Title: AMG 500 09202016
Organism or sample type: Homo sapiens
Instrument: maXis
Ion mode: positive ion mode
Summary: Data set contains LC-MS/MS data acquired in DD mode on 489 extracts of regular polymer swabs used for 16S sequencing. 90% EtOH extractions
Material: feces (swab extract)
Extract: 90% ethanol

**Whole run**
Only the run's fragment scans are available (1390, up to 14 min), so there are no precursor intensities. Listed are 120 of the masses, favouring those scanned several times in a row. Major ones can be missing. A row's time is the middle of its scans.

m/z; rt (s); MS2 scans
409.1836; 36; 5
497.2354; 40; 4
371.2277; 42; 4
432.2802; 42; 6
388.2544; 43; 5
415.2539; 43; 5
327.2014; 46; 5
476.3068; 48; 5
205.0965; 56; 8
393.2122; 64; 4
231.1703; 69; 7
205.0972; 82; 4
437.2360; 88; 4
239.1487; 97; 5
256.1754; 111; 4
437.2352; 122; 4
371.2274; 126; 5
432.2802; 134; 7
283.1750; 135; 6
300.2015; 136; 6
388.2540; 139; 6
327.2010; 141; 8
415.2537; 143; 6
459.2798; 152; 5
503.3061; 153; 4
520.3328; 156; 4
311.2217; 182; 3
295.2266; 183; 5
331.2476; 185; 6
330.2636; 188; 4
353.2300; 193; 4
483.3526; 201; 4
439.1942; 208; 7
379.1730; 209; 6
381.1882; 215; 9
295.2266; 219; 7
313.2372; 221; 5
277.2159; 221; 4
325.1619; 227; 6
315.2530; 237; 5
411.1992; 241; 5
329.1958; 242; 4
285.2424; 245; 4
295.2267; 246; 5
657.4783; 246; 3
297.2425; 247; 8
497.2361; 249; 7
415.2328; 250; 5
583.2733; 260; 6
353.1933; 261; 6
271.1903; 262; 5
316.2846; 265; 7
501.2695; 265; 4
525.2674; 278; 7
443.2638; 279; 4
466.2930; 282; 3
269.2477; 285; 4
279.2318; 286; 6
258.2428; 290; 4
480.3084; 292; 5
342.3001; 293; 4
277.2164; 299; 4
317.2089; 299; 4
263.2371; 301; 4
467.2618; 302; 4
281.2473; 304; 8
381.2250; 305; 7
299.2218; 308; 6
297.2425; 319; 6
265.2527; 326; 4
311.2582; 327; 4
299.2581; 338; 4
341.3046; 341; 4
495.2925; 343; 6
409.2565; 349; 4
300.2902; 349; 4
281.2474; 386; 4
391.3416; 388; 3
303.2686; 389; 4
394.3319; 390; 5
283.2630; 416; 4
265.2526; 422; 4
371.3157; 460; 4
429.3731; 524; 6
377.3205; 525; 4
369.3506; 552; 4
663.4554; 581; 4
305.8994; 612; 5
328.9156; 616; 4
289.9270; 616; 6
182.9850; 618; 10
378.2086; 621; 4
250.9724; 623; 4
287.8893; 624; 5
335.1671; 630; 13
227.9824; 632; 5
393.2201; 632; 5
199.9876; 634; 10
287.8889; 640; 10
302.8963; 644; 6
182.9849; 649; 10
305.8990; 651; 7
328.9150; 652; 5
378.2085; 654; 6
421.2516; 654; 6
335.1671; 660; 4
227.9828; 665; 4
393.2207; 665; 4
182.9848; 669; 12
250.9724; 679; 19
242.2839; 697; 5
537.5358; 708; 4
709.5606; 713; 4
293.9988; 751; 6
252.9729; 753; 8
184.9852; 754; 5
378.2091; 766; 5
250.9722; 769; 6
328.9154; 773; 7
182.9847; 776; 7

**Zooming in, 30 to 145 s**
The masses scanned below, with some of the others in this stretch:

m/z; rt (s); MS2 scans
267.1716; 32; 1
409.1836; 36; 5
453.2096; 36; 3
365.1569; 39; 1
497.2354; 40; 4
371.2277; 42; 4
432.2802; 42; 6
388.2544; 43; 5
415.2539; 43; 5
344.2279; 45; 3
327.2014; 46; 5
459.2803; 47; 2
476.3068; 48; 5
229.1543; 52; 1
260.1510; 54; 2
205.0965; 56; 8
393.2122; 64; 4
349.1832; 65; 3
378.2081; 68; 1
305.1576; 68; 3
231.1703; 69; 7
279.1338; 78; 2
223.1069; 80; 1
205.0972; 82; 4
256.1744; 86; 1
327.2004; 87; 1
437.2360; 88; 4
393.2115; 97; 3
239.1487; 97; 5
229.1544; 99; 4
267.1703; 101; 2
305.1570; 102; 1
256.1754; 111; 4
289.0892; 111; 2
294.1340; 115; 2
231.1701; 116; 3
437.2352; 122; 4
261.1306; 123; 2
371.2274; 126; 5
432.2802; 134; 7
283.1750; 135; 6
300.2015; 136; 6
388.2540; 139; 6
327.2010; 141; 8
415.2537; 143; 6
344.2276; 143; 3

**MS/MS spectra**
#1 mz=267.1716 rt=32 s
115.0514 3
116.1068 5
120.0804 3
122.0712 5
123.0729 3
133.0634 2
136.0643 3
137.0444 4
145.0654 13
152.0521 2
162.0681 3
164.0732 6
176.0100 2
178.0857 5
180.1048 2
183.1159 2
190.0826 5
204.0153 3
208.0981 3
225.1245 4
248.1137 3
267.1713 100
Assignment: Losses from the precursor: C3H6 to 225.1245, C3H9N to 208.0981. Low-mass fragments fit 120.0804 C8H10N+, 116.1068 C6H14NO+. Often a marker: 120.0804 (phenylalanine immonium); isomers are possible.

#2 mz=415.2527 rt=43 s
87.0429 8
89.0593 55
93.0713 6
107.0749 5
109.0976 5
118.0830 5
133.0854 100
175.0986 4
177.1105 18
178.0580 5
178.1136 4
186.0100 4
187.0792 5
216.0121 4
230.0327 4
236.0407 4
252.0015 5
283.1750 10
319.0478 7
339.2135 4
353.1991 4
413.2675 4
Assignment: Composition C18H39O10+; not identified further. (p = 1.00). Likely class: Organooxygen compounds. Possibly formed in the source.
Fragment ions:
m/z 87.0429 C4H7O2+
m/z 89.0593 C4H9O2+
m/z 133.0854 C6H13O3+
m/z 177.1105 C8H17O4+
m/z 283.1750 C12H27O7+

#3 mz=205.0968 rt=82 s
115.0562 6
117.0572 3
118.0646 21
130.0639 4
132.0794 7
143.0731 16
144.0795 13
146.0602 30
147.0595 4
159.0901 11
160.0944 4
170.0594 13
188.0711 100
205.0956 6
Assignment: Likely Tryptophan, NC(Cc1c[nH]c2ccccc12)C(=O)O (C11H12N2O2, [M+H]+). (p = 0.82). Likely class: Indoles and derivatives.
Fragment ions:
m/z 118.0646 C8H8N+
m/z 130.0639 C9H8N+ indolylmethyl (quinolinium)
m/z 132.0794 C9H10N+
m/z 143.0731 C10H9N+•
m/z 144.0795 C10H10N+
m/z 146.0602 C9H8NO+
m/z 159.0901 C10H11N2+ tryptophan immonium
m/z 170.0594 C11H8NO+
m/z 205.0956 C11H13N2O2+ (precursor)
Chance of each structure for C11H12N2O2 [M+H]+:
Tryptophan, NC(Cc1c[nH]c2ccccc12)C(=O)O (82%)
none of these (18%)

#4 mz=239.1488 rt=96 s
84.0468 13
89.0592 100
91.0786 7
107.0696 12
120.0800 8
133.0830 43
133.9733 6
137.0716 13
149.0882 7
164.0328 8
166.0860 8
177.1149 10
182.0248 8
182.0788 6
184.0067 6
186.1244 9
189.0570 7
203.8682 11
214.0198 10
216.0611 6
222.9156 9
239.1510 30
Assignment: [M+H]+ of C10H22O6; best candidate, uncertain: pentaethylene glycol, OCCOCCOCCOCCOCCO. (p = 0.52).
Fragment ions:
m/z 89.0592 C4H9O2+
m/z 107.0696 C4H11O3+
Chance of each structure for C10H22O6 [M+H]+:
pentaethylene glycol, OCCOCCOCCOCCOCCO (52%)
none of these (48%)

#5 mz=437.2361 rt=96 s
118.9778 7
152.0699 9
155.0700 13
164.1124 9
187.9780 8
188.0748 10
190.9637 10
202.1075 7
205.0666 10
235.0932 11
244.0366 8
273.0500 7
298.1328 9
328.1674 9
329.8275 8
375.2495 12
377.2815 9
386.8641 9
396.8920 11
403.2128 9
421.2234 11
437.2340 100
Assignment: Composition C18H38NaO10+; not identified further. This ion alone may not settle the call.

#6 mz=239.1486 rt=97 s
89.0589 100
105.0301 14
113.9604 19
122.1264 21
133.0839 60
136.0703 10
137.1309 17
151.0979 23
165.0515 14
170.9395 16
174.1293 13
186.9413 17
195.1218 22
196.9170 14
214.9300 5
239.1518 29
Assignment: [M+H]+ of C10H22O6; best candidate, uncertain: pentaethylene glycol, OCCOCCOCCOCCOCCO.

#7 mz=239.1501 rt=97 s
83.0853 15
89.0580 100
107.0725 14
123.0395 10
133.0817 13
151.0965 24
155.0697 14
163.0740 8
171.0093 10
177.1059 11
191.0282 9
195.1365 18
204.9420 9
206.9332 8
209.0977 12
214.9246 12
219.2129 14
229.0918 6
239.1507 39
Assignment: Best ion formula, uncertain: C11H19N4O2+. (p = 0.59).
Fragment ions:
m/z 83.0853 C6H11+
m/z 107.0725 C7H9N+•
m/z 151.0965 C7H11N4+
m/z 195.1365 C10H17N3O+•
m/z 239.1507 C11H19N4O2+ (precursor)

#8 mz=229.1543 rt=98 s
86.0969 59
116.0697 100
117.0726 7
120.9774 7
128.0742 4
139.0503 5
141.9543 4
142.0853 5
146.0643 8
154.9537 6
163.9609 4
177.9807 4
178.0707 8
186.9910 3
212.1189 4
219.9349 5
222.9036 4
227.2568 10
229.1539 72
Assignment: C11H21N2O3+; most likely C11H20N2O3 as [M+H]+. No structure assigned. (p = 0.96). Likely class: Carboxylic acids and derivatives.
Fragment ions:
m/z 86.0969 C5H12N+
m/z 116.0697 C5H10NO2+
m/z 142.0853 C7H12NO2+
m/z 229.1539 C11H21N2O3+ (precursor)
Chance of each structure for C11H20N2O3 [M+H]+:
H-Ile-Pro-OH, CCC(C)C(N)C(=O)N1CCCC1C(=O)O (26%)
Leucylproline, CC(C)CC(N)C(=O)N1CCCC1C(=O)O (13%)
none of these (61%)

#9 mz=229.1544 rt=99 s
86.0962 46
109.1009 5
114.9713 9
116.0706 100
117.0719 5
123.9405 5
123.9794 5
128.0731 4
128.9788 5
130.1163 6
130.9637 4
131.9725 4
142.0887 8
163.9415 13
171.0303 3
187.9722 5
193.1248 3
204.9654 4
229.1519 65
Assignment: Ranked ion formulas (unconfirmed): C11H21N2O3+ 0.25. Low-mass fragments fit 116.0706 C5H10NO2+, 86.0962 C5H12N+. Often a marker: 86.0962 (leucine or isoleucine immonium); isomers are possible.

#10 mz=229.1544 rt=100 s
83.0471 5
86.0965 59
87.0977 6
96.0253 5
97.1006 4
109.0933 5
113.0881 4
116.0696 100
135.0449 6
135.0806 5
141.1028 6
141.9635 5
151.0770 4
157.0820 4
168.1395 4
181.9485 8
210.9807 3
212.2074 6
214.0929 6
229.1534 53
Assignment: C11H21N2O3+; most likely C11H20N2O3 as [M+H]+. No structure assigned. (p = 0.92). Likely class: Carboxylic acids and derivatives. A better scan would help confirm this.
Fragment ions:
m/z 86.0965 C5H12N+
m/z 97.1006 C7H13+
m/z 116.0696 C5H10NO2+
m/z 135.0806 C9H11O+
m/z 229.1534 C11H21N2O3+ (precursor)

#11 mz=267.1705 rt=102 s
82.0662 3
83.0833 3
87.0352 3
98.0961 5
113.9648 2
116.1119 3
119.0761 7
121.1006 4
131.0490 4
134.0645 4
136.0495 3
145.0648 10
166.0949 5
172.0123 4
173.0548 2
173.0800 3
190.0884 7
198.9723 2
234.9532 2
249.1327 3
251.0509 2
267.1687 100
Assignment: Best ion formula, uncertain: C14H23N2O3+.

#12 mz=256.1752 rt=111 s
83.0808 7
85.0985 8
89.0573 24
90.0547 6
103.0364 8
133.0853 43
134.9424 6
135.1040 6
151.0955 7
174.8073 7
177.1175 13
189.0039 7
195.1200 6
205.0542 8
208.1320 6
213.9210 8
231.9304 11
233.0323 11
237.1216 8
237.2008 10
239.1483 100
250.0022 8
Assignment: Best ion formula, uncertain: C10H26NO6+. (p = 0.61).
Fragment ions:
m/z 90.0547 C3H8NO2+
m/z 133.0853 C6H13O3+
m/z 151.0955 C6H15O4+
m/z 239.1483 C10H23O6+
Chance of each structure for C10H22O6 [M+NH4]+:
pentaethylene glycol, OCCOCCOCCOCCOCCO (22%)
none of these (78%)

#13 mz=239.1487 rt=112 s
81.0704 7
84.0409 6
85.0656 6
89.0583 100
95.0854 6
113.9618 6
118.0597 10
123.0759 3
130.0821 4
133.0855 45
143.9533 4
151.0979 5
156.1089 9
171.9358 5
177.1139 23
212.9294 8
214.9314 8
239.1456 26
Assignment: [M+H]+ of C10H22O6; best candidate, uncertain: pentaethylene glycol, OCCOCCOCCOCCOCCO.

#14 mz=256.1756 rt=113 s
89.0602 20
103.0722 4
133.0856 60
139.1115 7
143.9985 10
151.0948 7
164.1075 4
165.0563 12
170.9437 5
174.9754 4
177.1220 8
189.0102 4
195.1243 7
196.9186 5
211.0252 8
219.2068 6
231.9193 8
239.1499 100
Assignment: Composition C10H26NO6+; not identified further. This ion alone may not settle the call.

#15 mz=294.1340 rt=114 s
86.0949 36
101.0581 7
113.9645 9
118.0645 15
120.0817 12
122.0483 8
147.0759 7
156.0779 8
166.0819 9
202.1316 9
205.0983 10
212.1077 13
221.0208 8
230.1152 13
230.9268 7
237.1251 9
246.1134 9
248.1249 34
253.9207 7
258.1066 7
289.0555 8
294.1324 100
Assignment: Best ion formula, uncertain: C15H20NO5+. A better scan would help confirm this.

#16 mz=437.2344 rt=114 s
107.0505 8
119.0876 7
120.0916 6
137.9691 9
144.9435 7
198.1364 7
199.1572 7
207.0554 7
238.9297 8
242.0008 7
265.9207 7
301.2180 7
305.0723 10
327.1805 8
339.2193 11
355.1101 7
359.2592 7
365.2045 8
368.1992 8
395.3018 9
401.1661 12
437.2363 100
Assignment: Best ion formula, uncertain: C18H38NaO10+. This ion alone may not settle the call.

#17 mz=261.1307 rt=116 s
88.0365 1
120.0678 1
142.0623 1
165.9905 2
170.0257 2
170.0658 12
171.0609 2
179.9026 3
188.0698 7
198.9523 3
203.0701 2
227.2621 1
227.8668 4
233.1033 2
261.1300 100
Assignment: Best ion formula, uncertain: C10H22NaO6+. This ion alone may not settle the call.

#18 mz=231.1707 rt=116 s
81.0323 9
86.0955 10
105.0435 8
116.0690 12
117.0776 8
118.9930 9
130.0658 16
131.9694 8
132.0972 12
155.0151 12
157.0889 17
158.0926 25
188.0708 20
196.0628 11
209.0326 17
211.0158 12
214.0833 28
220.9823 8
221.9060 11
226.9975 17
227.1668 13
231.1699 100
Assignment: Best ion formula, uncertain: C11H23N2O3+. A better scan would help confirm this. Much of the strong signal is not assigned to this ion.

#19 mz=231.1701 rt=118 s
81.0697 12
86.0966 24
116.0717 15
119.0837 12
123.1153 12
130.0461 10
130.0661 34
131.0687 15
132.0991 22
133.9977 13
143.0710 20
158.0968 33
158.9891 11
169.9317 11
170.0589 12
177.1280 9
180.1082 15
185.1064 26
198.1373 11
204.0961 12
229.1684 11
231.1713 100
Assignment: Low-mass fragments fit 86.0966 C5H12N+, 81.0697 C6H9+. Often a marker: 86.0966 (leucine or isoleucine immonium); isomers are possible.

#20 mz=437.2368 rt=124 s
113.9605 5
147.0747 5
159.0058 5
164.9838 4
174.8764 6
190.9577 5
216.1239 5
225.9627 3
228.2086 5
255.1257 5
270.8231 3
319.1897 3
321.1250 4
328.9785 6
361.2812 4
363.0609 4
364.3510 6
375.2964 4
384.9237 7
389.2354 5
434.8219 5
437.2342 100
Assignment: Best ion formula, uncertain: C18H38NaO10+. This ion alone may not settle the call.

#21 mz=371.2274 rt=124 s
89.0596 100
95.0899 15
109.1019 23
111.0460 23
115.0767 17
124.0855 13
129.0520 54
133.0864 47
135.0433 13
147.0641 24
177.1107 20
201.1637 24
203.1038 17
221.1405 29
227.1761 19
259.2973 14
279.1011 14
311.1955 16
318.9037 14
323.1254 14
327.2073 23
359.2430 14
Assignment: Low-mass fragments fit 89.0596 C4H9O2+. Often a marker: 89.0596 (polyethylene glycol unit); isomers are possible.

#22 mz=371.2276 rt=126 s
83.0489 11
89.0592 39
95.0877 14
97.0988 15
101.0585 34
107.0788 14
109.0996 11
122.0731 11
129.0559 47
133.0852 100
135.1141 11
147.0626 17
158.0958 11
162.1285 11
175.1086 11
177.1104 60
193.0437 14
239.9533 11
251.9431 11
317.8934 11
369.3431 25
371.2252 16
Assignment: Best ion formula, uncertain: C16H35O9+.

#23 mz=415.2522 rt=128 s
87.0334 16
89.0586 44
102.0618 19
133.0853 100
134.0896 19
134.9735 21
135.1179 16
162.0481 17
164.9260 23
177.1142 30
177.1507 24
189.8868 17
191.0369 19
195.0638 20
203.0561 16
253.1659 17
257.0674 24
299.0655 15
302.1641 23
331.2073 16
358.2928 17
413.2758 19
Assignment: Composition C18H39O10+; not identified further. A better scan would help confirm this. Much of the strong signal is not assigned to this ion.

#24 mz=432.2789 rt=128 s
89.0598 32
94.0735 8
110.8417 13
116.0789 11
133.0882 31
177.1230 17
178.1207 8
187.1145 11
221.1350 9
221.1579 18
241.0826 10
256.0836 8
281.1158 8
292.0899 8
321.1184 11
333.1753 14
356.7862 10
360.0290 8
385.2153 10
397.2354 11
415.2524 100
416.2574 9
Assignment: Best ion formula, uncertain: C18H42NO10+. A better scan would help confirm this. (p = 0.73).
Fragment ions:
m/z 89.0598 C4H9O2+
m/z 133.0882 C9H11N+•
m/z 415.2524 C18H39O10+

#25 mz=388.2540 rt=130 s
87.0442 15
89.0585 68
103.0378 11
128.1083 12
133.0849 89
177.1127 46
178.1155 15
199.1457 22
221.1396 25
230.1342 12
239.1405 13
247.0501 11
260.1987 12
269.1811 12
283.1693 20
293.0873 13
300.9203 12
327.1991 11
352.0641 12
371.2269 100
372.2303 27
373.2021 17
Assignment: Likely Octaethylene glycol, OCCOCCOCCOCCOCCOCCOCCOCCO (C16H34O9, [M+NH4]+).

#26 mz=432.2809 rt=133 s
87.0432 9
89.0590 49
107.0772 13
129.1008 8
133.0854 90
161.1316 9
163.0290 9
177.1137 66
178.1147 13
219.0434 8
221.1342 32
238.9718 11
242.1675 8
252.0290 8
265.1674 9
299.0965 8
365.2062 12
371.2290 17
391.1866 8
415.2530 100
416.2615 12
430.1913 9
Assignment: Composition C18H42NO10+; not identified further. (p = 1.00). Likely class: Organooxygen compounds.
Fragment ions:
m/z 87.0432 C4H7O2+
m/z 89.0590 C4H9O2+
m/z 133.0854 C6H13O3+
m/z 161.1316 C12H17+
m/z 177.1137 C11H15NO+•
m/z 415.2530 C18H39O10+

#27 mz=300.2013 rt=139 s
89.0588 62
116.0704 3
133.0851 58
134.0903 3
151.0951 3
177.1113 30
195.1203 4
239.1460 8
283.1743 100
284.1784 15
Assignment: Hexaethylene glycol, OCCOCCOCCOCCOCCOCCO; C12H26O7, [M+NH4]+. No standard was run. (p = 0.93). Likely class: Organooxygen compounds.
Fragment ions:
m/z 89.0588 C4H9O2+
m/z 133.0851 C6H13O3+
m/z 283.1743 C12H27O7+
Chance of each structure for C12H26O7 [M+NH4]+:
Hexaethylene glycol, OCCOCCOCCOCCOCCOCCO (93%)
none of these (7%)

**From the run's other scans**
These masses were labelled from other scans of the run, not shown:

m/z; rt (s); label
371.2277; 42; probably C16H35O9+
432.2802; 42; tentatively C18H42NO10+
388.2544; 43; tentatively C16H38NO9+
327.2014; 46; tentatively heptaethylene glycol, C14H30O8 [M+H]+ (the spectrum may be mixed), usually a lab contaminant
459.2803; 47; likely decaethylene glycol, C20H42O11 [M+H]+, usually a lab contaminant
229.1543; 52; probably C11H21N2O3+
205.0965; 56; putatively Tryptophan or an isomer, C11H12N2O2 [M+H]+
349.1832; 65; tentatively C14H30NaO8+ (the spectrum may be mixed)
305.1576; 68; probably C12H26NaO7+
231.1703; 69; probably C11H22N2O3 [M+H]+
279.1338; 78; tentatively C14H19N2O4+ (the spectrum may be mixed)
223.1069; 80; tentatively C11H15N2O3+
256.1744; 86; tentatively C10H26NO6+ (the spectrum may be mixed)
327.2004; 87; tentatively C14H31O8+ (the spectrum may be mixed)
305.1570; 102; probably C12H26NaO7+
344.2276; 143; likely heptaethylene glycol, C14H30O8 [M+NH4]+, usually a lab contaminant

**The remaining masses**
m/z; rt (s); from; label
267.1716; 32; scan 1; unassigned
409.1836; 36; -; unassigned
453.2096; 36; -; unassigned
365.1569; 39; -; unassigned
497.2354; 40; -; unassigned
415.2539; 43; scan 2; C18H39O10+
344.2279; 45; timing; probably [M+NH4]+ of the molecule that gives 327.2014 (tentatively heptaethylene glycol), usually a lab contaminant
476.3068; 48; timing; probably [M+NH4]+ of the molecule that gives 459.2803 (likely decaethylene glycol), usually a lab contaminant
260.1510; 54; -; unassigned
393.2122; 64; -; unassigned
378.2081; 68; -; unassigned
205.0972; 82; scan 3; likely Tryptophan, C11H12N2O2 [M+H]+
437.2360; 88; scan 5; probably C18H38NaO10+
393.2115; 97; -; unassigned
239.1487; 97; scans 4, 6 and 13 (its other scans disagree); tentatively pentaethylene glycol, C10H22O6 [M+H]+, usually a lab contaminant
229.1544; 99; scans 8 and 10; probably C11H20N2O3 [M+H]+
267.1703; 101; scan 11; tentatively C14H23N2O3+
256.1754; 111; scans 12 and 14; tentatively C10H26NO6+, in a PEG-type series, so probably a contaminant
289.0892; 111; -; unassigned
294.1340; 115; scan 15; tentatively C15H20NO5+
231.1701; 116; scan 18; tentatively C11H23N2O3+ (the spectrum may be mixed)
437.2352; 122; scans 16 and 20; tentatively C18H38NaO10+
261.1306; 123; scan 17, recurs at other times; tentatively C10H22NaO6+ (perhaps background, or a peak's tail)
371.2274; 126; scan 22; tentatively C16H35O9+, in a PEG-type series, so probably a contaminant
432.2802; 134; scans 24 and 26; tentatively C18H42NO10+, in a PEG-type series, so probably a contaminant
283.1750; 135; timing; probably [M+H]+ of the molecule that gives 300.2015 (Hexaethylene glycol), usually a lab contaminant
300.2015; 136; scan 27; Hexaethylene glycol, C12H26O7 [M+NH4]+, usually a lab contaminant
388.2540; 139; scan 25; likely Octaethylene glycol, C16H34O9 [M+NH4]+, usually a lab contaminant
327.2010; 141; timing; probably [M+H]+ of the molecule that gives 344.2276 (likely heptaethylene glycol), usually a lab contaminant
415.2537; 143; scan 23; probably C18H39O10+ (the spectrum may be mixed), in a PEG-type series, so probably a contaminant

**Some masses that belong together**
- At 46 s, 2 masses probably come from one molecule, tentatively heptaethylene glycol (C14H30O8), usually a lab contaminant: 327.2014 [M+H]+ and 344.2279 [M+NH4]+.
- At 47 s, 2 masses probably come from one molecule, likely decaethylene glycol (C20H42O11), usually a lab contaminant: 459.2803 [M+H]+ and 476.3068 [M+NH4]+.
- At 136 s, 2 masses probably come from one molecule, Hexaethylene glycol (C12H26O7), usually a lab contaminant: 300.2015 [M+NH4]+ and 283.1750 [M+H]+.
- At 143 s, 2 masses probably come from one molecule, likely heptaethylene glycol (C14H30O8), usually a lab contaminant: 344.2276 [M+NH4]+ and 327.2010 [M+H]+.